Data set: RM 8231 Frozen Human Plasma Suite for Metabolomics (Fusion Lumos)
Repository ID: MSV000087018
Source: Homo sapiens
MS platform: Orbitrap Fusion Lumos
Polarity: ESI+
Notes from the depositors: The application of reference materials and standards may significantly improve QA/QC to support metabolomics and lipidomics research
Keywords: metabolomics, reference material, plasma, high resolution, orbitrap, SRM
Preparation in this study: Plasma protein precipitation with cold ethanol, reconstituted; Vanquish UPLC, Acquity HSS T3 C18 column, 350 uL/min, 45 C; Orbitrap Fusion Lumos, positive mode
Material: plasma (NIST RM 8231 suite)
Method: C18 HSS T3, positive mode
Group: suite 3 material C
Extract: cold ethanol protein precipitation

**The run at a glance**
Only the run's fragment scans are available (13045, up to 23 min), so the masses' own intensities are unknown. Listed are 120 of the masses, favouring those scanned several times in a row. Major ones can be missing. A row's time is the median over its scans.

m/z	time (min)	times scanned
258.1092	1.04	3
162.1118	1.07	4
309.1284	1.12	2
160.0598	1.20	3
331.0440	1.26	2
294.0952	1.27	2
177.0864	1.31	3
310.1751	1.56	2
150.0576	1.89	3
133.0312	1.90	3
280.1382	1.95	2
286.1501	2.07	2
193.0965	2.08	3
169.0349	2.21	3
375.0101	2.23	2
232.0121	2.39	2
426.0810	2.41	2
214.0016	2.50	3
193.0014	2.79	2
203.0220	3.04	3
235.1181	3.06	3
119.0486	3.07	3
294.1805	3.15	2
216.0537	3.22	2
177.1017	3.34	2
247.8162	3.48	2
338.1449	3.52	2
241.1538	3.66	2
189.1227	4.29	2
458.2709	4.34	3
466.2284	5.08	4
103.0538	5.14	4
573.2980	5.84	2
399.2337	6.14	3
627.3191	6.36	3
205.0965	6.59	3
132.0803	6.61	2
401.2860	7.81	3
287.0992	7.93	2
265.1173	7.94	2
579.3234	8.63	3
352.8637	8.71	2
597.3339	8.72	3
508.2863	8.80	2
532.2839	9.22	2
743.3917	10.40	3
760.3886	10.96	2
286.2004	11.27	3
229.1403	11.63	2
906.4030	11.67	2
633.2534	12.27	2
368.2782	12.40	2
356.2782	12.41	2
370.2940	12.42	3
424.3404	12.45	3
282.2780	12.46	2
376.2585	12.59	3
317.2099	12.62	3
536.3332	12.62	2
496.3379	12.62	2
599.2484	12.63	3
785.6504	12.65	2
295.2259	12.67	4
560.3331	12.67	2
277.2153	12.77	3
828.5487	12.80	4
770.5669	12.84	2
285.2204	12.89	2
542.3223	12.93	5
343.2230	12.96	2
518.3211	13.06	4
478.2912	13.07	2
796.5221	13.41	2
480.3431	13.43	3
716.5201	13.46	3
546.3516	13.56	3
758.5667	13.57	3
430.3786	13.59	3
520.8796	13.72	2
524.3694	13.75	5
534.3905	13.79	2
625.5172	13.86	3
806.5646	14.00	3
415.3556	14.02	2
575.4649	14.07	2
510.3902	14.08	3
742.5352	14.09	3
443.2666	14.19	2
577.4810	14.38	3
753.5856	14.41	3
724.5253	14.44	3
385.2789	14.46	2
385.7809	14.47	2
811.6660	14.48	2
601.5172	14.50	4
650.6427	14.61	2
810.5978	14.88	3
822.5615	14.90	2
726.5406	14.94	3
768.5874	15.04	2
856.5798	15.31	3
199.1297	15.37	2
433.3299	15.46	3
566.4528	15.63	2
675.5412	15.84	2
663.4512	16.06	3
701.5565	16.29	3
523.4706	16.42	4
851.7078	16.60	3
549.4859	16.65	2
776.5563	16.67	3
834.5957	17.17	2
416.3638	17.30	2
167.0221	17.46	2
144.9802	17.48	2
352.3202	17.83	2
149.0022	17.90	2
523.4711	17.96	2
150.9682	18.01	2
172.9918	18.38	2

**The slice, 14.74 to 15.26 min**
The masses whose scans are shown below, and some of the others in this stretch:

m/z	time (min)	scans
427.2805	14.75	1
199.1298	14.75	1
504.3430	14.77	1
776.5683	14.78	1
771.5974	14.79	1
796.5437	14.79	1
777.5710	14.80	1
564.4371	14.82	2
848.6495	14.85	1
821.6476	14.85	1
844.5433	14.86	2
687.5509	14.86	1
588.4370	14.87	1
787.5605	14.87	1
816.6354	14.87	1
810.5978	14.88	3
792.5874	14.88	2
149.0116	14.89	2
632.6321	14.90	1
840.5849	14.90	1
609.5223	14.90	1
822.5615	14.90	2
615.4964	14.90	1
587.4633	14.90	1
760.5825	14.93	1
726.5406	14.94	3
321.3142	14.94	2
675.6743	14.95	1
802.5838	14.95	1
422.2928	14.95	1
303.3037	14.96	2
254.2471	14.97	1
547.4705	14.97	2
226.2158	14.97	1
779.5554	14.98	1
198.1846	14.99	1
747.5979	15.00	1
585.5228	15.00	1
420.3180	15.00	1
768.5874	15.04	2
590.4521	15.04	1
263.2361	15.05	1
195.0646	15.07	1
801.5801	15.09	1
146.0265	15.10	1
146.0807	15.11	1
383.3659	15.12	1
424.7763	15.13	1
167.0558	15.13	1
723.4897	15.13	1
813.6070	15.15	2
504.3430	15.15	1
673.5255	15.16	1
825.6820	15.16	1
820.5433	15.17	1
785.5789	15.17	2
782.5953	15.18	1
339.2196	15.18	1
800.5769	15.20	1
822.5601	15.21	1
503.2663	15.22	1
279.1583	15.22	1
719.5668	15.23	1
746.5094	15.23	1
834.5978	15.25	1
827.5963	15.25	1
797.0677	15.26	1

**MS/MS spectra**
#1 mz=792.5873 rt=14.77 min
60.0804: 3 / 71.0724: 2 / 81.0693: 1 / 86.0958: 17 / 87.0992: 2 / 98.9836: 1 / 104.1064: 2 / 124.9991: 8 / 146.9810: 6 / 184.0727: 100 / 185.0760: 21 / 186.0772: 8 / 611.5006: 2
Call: Likely the lipid PC O-38:6 (C46H82NO7P, [M+H]+). (p = 0.88).
Assigned peaks: 86.0958 C5H12N+ | 124.9991 C2H6O4P+ | 184.0727 C5H15NO4P+

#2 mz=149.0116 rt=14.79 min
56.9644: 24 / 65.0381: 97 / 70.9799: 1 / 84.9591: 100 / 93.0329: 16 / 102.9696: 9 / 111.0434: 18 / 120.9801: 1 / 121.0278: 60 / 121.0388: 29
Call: Likely calcium adduct ion: CaC3H9O4+. This scan alone may not settle the call. (p = 0.94)

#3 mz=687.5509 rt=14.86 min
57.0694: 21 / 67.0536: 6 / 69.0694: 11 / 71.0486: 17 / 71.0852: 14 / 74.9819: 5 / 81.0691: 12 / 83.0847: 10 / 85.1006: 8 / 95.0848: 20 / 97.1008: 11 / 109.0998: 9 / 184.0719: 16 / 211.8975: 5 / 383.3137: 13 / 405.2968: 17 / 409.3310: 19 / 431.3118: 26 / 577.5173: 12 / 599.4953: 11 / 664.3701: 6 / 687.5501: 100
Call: Fragments with one fitting formula: 97.1008 C7H13+, 95.0848 C7H11+, 85.1006 C6H13+, 83.0847 C6H11+, 81.0691 C6H9+, 71.0852 C5H11+, 71.0486 C4H7O+, 69.0694 C5H9+, 67.0536 C5H7+, 57.0694 C4H9+. No confident formula. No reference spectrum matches.

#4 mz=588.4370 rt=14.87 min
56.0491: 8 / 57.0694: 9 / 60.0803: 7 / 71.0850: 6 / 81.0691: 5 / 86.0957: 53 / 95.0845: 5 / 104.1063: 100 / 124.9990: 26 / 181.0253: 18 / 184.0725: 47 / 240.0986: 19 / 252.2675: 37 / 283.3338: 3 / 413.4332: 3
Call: Formula candidates: C32H63NO6P+, score 0.85. If right, neutral C32H62NO6P, [M+H]+. Under C32H63NO6P+: peaks explained: 252.2675 C17H34N+, 240.0986 C8H19NO5P+, 184.0725 C5H15NO4P+, 181.0253 C5H10O5P+, 124.9990 C2H6O4P+, 104.1063 C5H14NO+, 95.0845 C7H11+, 86.0957 C5H12N+, 81.0691 C6H9+, 71.0850 C5H11+, 60.0803 C3H10N+, 57.0694 C4H9+, 56.0491 C3H6N+. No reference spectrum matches.

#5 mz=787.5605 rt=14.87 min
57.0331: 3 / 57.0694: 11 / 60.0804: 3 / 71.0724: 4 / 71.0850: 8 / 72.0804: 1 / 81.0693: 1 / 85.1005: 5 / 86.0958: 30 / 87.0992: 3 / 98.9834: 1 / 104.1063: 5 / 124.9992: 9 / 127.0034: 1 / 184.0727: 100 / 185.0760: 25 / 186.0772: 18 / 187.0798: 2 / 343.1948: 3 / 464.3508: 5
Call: Fragments with one fitting formula: 104.1063 C5H14NO+, 86.0958 C5H12N+, 85.1005 C6H13+, 71.0850 C5H11+, 57.0694 C4H9+. No confident formula. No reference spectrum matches.

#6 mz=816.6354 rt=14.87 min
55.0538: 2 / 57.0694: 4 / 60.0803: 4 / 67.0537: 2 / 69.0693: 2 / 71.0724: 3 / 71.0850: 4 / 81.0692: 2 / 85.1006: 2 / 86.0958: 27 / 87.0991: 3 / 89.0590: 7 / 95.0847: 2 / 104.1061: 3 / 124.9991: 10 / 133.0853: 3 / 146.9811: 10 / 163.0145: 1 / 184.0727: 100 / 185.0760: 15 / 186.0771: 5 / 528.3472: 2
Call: Fragments with one fitting formula: 89.0590 C4H9O2+, 86.0958 C5H12N+. No confident formula. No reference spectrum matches.

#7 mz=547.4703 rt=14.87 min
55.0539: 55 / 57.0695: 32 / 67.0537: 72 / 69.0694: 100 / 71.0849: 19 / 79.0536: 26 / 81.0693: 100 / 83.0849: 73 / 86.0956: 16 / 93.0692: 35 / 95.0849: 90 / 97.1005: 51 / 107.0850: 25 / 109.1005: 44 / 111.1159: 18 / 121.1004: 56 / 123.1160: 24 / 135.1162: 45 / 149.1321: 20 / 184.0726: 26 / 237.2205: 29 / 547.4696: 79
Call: Fragments with one fitting formula: 135.1162 C10H15+, 123.1160 C9H15+, 121.1004 C9H13+, 111.1159 C8H15+, 109.1005 C8H13+, 107.0850 C8H11+, 97.1005 C7H13+, 95.0849 C7H11+, 93.0692 C7H9+, 86.0956 C5H12N+, 83.0849 C6H11+, 81.0693 C6H9+, 79.0536 C6H7+, 71.0849 C5H11+, 69.0694 C5H9+, 67.0537 C5H7+, 57.0695 C4H9+, 55.0539 C4H7+. No confident formula. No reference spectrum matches.

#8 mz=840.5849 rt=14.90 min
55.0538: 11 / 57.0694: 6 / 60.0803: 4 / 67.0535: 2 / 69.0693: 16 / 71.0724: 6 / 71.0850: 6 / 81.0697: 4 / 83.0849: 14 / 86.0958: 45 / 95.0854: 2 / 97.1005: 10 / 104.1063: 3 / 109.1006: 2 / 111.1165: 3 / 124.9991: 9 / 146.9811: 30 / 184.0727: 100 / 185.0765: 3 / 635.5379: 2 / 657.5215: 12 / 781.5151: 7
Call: Best ion formula, uncertain: C48H84NNaO7P+. (p = 0.71). Class: Glycerophospholipids.
Assigned peaks: 55.0538 C4H7+ | 57.0694 C4H9+ | 60.0803 C3H10N+ | 69.0693 C5H9+ | 71.0850 C5H11+ | 83.0849 C6H11+ | 86.0958 C5H12N+ | 97.1005 C7H13+ | 146.9811 C2H5NaO4P+ | 657.5215 C45H69O3+

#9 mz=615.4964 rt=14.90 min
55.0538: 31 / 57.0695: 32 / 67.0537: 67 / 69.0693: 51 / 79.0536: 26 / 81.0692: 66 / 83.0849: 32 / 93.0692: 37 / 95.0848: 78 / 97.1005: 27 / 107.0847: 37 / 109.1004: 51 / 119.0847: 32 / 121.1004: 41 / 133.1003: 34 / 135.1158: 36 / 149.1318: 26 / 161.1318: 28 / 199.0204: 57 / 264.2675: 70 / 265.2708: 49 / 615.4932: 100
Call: Best ion formula, uncertain: C39H67O5+. This spectrum alone may not be enough to confirm it. (p = 0.71).
Assigned peaks: 55.0538 C4H7+ | 57.0695 C4H9+ | 67.0537 C5H7+ | 69.0693 C5H9+ | 79.0536 C6H7+ | 81.0692 C6H9+ | 83.0849 C6H11+ | 93.0692 C7H9+ | 95.0848 C7H11+ | 97.1005 C7H13+ | 107.0847 C8H11+ | 109.1004 C8H13+ | 119.0847 C9H11+ | 121.1004 C9H13+ | 133.1003 C10H13+ | 135.1158 C10H15+ | 149.1318 C11H17+ | 161.1318 C12H17+ | 615.4932 C39H67O5+ precursor

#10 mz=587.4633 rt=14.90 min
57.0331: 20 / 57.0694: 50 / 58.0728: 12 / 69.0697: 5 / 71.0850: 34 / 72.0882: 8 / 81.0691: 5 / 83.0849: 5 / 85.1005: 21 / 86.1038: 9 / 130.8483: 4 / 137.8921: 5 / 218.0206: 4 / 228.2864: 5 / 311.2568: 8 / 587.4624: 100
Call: Fragments with one fitting formula: 85.1005 C6H13+, 83.0849 C6H11+, 81.0691 C6H9+, 71.0850 C5H11+, 69.0697 C5H9+, 57.0694 C4H9+, 57.0331 C3H5O+. Formula candidates: C37H63O5+, score 0.25. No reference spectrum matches.

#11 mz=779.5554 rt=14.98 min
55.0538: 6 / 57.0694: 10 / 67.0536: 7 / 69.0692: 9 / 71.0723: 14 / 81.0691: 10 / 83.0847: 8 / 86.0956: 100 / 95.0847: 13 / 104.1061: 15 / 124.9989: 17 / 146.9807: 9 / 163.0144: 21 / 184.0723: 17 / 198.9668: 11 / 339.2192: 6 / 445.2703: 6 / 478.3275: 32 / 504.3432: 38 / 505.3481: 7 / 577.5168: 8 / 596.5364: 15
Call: Fragments with one fitting formula: 104.1061 C5H14NO+, 95.0847 C7H11+, 86.0956 C5H12N+, 83.0847 C6H11+, 81.0691 C6H9+, 69.0692 C5H9+, 67.0536 C5H7+, 57.0694 C4H9+, 55.0538 C4H7+. No confident formula. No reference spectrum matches.

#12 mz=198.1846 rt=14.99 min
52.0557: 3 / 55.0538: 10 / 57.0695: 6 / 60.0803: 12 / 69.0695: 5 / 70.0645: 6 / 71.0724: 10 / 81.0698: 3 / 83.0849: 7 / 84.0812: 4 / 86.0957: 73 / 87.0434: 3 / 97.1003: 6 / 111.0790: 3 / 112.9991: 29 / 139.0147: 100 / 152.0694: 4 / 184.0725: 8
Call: The ion is C12H24NO+. This scan alone may not settle the call.

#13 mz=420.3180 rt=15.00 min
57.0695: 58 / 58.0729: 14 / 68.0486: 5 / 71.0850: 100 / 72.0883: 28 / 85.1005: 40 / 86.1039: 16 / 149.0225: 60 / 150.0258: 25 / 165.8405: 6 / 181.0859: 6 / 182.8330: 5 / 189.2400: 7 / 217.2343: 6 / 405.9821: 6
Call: [M+H]+ of C26H42O4; a weak lead is Diisononyl phthalate, CC(C)CCCCCCOC(=O)c1ccccc1C(=O)OCCCCCCC(C)C or something close to it. (p = 0.65) Class: Benzene and substituted derivatives. The selected precursor is its M+1 isotope peak.

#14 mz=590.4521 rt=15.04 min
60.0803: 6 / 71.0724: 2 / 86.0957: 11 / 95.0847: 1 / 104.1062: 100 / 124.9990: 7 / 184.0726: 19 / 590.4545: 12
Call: Tentatively the lipid LPC O-24:2 (C32H64NO6P, [M+H]+). (p = 0.66).
Assigned peaks: 60.0803 C3H10N+ | 86.0957 C5H12N+ | 104.1062 C5H14NO+ | 124.9990 C2H6O4P+ | 184.0726 C5H15NO4P+ | 590.4545 C32H65NO6P+ precursor

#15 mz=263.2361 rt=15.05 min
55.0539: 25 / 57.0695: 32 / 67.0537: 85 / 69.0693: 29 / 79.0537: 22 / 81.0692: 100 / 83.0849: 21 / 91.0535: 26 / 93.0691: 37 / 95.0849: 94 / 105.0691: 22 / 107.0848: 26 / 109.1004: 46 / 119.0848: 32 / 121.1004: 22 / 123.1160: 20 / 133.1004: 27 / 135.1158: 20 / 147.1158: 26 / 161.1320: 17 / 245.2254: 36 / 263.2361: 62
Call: The ion is C18H31O+. (p = 1.00). Class: Fatty Acyls.
Assigned peaks: 55.0539 C4H7+ | 57.0695 C4H9+ | 67.0537 C5H7+ loss of C13H24O | 69.0693 C5H9+ loss of C13H22O | 79.0537 C6H7+ loss of C12H24O | 81.0692 C6H9+ loss of C12H22O | 83.0849 C6H11+ loss of C12H20O | 91.0535 C7H7+ loss of C11H24O | 93.0691 C7H9+ loss of C11H22O | 95.0849 C7H11+ loss of C11H20O | 105.0691 C8H9+ loss of C10H22O | 107.0848 C8H11+ loss of C10H20O | 109.1004 C8H13+ loss of C10H18O | 119.0848 C9H11+ loss of C9H20O | 121.1004 C9H13+ loss of C9H18O | 123.1160 C9H15+ loss of C9H16O | 133.1004 C10H13+ loss of C8H18O | 135.1158 C10H15+ loss of C8H16O | 147.1158 C11H15+ loss of C7H16O | 161.1320 C12H17+ loss of C6H14O | 245.2254 C18H29+ loss of H2O | 263.2361 C18H31O+ precursor

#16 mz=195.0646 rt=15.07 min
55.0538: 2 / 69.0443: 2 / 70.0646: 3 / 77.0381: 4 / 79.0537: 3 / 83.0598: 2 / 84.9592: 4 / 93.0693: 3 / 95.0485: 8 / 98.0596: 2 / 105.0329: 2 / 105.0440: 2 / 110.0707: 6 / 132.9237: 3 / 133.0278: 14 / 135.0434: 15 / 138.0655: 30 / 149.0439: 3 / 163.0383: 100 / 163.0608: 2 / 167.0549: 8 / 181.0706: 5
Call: [M+H]+ of C10H10O4; best candidate, uncertain: Dimethyl phthalate, COC(=O)c1ccccc1C(=O)OC. (p = 0.56).
Assigned peaks: 77.0381 C6H5+ loss of C4H6O4 | 95.0485 C6H7O+ loss of C4H4O3 | 133.0278 C8H5O2+ loss of C2H6O2 | 135.0434 C8H7O2+ loss of C2H4O2 | 163.0383 C9H7O3+ loss of CH4O
Chance of each structure for C10H10O4 [M+H]+: Dimethyl phthalate, COC(=O)c1ccccc1C(=O)OC (0.56) | 3,3-dimethoxy-2-benzofuran-1-one, COC1(OC)OC(=O)c2ccccc21 (0.03) | something else (0.41)

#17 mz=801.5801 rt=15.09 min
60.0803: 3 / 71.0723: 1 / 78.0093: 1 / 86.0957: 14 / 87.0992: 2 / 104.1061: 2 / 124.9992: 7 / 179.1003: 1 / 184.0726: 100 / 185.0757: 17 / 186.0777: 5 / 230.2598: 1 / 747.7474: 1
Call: Best ion formula, uncertain: C44H83NO9P+. The selected precursor is its M+1 isotope peak. (p = 0.87)

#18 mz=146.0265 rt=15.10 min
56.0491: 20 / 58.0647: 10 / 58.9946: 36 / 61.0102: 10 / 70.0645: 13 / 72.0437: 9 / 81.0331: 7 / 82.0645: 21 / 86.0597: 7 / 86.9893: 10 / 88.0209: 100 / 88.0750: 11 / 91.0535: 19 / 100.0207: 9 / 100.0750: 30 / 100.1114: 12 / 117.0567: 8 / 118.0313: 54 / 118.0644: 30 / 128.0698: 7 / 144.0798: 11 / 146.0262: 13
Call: C5H8NO2S+; most likely C5H7NO2S as [M+H]+. No structure assigned. (p = 0.77).
Assigned peaks: 56.0491 C3H6N+ loss of C2H2O2S | 58.0647 C3H8N+ loss of C2O2S | 58.9946 C2H3S+ loss of C3H5NO2 | 61.0102 C2H5S+ loss of C3H3NO2 | 70.0645 C4H8N+ loss of CO2S | 72.0437 C3H6NO+ loss of C2H2OS | 81.0331 C5H5O+ loss of H3NOS | 82.0645 C5H8N+ loss of O2S | 86.0597 C4H8NO+ loss of COS | 86.9893 C3H3OS+ loss of C2H5NO | 88.0209 C3H6NS+ loss of C2H2O2 | 100.0207 C4H6NS+ loss of CH2O2 | 118.0313 C4H8NOS+ loss of CO | 146.0262 C5H8NO2S+ precursor
Chance of each structure for C5H7NO2S [M+H]+: 2-oxo-2-(1,3-thiazolidin-4-yl)acetaldehyde, O=CC(=O)C1CSCN1 (0.06) | 2-oxo-2-(1,3-thiazolidin-5-yl)acetaldehyde, O=CC(=O)C1CNCS1 (0.06) | something else (0.88)

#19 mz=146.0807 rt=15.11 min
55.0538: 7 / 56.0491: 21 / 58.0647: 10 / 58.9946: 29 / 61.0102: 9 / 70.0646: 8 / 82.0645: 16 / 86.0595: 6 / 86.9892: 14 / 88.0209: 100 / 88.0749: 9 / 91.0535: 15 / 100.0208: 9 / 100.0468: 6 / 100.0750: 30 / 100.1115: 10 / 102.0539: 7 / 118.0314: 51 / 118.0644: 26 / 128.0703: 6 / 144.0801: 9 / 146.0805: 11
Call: Best ion formula, uncertain: C6H12NO3+. Much of the strong signal is not assigned to this ion.

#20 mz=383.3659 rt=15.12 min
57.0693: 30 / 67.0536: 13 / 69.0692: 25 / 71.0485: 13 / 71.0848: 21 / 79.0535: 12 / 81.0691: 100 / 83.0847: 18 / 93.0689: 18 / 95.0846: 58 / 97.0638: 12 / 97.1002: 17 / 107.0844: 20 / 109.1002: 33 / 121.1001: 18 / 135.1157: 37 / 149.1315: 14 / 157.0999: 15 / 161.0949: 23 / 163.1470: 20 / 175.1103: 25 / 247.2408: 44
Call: Best ion formula, uncertain: C28H47+. (p = 0.84).
Assigned peaks: 57.0693 C4H9+ | 67.0536 C5H7+ | 69.0692 C5H9+ | 71.0848 C5H11+ | 79.0535 C6H7+ | 81.0691 C6H9+ | 83.0847 C6H11+ | 93.0689 C7H9+ | 95.0846 C7H11+ | 97.1002 C7H13+ | 107.0844 C8H11+ | 109.1002 C8H13+ | 121.1001 C9H13+ | 135.1157 C10H15+ | 149.1315 C11H17+ | 157.0999 C12H13+ | 163.1470 C12H19+ | 247.2408 C18H31+ loss of C10H16

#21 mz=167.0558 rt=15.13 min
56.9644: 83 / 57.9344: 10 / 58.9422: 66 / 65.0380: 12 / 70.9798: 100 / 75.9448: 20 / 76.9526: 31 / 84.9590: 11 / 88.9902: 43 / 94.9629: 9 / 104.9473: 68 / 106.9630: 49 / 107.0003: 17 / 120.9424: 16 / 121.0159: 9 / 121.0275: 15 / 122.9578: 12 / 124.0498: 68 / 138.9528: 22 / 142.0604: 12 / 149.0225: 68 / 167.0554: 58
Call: C6H7N4O2+; most likely C6H6N4O2 as [M+H]+. No structure assigned. Much of the strong signal is not assigned to this ion.

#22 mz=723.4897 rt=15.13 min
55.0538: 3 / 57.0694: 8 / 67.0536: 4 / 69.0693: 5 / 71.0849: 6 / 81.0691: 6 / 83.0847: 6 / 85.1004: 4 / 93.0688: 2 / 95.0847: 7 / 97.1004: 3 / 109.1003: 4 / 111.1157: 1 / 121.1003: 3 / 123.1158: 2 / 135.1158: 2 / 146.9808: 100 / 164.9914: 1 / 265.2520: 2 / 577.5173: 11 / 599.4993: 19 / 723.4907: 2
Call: Best ion formula, uncertain: C39H73NaO8P+. Another ion of the same compound would help confirm this. (p = 0.73).
Assigned peaks: 57.0694 C4H9+ | 67.0536 C5H7+ | 69.0693 C5H9+ | 71.0849 C5H11+ | 81.0691 C6H9+ | 83.0847 C6H11+ | 95.0847 C7H11+ | 109.1003 C8H13+ | 146.9808 C2H5NaO4P+ | 723.4907 C39H73NaO8P+ precursor

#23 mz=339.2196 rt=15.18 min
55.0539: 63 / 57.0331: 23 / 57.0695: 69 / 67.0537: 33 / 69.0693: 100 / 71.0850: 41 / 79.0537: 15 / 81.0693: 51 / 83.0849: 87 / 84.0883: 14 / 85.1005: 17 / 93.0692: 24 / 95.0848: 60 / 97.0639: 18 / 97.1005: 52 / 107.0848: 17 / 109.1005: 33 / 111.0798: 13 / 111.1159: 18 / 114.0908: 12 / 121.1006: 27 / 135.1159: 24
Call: Fragments with one fitting formula: 135.1159 C10H15+, 121.1006 C9H13+, 114.0908 C6H12NO+, 111.1159 C8H15+, 111.0798 C7H11O+, 109.1005 C8H13+, 107.0848 C8H11+, 97.1005 C7H13+, 97.0639 C6H9O+, 95.0848 C7H11+, 93.0692 C7H9+, 85.1005 C6H13+, 83.0849 C6H11+, 81.0693 C6H9+, 79.0537 C6H7+, 71.0850 C5H11+, 69.0693 C5H9+, 67.0537 C5H7+, 57.0695 C4H9+, 57.0331 C3H5O+, 55.0539 C4H7+. No confident formula. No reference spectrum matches.

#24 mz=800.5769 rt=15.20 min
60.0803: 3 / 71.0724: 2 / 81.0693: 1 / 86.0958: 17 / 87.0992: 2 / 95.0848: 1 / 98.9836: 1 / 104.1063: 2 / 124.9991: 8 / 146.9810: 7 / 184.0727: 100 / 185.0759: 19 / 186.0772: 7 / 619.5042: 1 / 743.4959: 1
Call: Best ion formula, uncertain: C44H83NO9P+. (p = 0.88). Class: Glycerophospholipids.
Assigned peaks: 86.0958 C5H12N+ | 124.9991 C2H6O4P+ | 184.0727 C5H15NO4P+

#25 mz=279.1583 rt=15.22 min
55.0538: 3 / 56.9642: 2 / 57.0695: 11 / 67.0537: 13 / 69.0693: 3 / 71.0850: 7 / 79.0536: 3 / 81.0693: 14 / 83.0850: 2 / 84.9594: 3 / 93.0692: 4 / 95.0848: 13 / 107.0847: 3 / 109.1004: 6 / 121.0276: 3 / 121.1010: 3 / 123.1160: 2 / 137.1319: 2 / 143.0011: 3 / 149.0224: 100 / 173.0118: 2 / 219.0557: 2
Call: C16H23O4+; most likely C16H22O4 as [M+H]+. No structure assigned. (p = 0.96). Class: Benzene and substituted derivatives.
Assigned peaks: 57.0695 C4H9+ | 67.0537 C5H7+ | 71.0850 C5H11+ | 81.0693 C6H9+ loss of C10H14O4 | 93.0692 C7H9+ loss of C9H14O4 | 95.0848 C7H11+ loss of C9H12O4 | 109.1004 C8H13+ loss of C8H10O4 | 149.0224 C8H5O3+ loss of C8H18O

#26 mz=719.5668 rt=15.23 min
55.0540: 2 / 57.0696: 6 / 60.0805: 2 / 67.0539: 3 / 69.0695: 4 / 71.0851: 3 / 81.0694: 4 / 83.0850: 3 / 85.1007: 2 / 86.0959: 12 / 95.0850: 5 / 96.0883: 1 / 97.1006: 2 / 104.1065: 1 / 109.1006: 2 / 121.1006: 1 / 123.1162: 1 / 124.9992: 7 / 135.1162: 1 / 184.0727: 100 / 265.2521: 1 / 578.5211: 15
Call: C39H80N2O7P+; most likely C39H79N2O7P as [M+H]+. No structure assigned. (p = 0.83).
Assigned peaks: 57.0696 C4H9+ | 86.0959 C5H12N+ | 95.0850 C7H11+ | 124.9992 C2H6O4P+ | 184.0727 C5H15NO4P+

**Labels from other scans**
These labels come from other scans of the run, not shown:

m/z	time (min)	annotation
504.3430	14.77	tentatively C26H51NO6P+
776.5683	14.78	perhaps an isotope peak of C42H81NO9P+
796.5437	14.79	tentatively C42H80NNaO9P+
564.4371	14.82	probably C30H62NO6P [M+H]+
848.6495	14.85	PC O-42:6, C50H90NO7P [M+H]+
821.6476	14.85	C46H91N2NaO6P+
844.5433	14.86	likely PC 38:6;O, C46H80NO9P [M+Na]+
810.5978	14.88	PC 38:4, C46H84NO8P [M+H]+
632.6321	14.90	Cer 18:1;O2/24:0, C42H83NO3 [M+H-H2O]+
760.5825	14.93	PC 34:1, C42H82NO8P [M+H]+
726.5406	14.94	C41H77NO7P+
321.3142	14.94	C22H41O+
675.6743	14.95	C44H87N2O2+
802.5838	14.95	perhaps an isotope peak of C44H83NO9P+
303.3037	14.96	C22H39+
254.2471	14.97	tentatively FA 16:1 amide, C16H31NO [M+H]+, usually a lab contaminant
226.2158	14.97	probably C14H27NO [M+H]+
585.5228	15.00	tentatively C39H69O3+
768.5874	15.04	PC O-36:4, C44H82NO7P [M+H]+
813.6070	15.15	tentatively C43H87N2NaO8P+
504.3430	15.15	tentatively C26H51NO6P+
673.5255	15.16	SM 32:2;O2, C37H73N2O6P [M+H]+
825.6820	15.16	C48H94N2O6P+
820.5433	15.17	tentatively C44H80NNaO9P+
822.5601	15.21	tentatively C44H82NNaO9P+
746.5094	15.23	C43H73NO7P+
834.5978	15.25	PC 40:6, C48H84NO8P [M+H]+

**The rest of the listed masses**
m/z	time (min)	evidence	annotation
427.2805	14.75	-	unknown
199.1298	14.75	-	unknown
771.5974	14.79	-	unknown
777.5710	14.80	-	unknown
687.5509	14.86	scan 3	unknown
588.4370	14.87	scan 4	unknown
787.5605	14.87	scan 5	unknown
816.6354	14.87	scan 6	unknown
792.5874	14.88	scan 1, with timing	likely PC O-38:6, C46H82NO7P [M+H]+, though it may just be [M+H-H2O]+ of the molecule that gives 810.5978 (PC 38:4)
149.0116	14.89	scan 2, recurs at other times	probably a calcium adduct ion (perhaps background, or a peak's tail)
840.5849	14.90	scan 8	tentatively C48H84NNaO7P+
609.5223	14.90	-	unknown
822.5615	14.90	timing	probably [M+H]+ of the molecule that gives 844.5433 (likely PC 38:6;O)
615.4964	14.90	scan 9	tentatively C39H67O5+
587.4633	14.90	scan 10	unknown
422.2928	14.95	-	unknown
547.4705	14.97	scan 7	unknown
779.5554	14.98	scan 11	unknown
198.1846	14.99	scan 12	probably C12H24NO+
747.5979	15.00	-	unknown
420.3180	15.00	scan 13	perhaps an isotope peak of C26H43O4+
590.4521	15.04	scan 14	tentatively LPC O-24:2, C32H64NO6P [M+H]+
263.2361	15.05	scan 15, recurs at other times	C18H31O+ (perhaps background, or a peak's tail)
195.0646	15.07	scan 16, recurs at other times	tentatively Dimethyl phthalate, C10H10O4 [M+H]+, usually a lab contaminant (perhaps background, or a peak's tail)
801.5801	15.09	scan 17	perhaps an isotope peak of C44H83NO9P+
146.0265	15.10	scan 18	probably C5H7NO2S [M+H]+
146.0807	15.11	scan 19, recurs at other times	tentatively C6H12NO3+ (the spectrum may be mixed) (perhaps background, or a peak's tail)
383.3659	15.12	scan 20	tentatively C28H47+
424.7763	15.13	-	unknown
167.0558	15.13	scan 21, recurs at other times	probably C6H6N4O2 [M+H]+ (the spectrum may be mixed) (perhaps background, or a peak's tail)
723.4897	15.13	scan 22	tentatively C39H73NaO8P+
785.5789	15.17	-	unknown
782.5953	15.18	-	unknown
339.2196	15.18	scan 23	unknown
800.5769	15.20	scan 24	tentatively C44H83NO9P+
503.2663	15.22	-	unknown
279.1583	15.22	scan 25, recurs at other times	probably C16H22O4 [M+H]+ (perhaps background, or a peak's tail)
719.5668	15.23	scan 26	probably C39H79N2O7P [M+H]+
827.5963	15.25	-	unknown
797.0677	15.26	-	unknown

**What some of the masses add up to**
- At 14.86 min, 2 masses probably come from one molecule, likely PC 38:6;O (C46H80NO9P): 844.5433 [M+Na]+ and 822.5615 [M+H]+.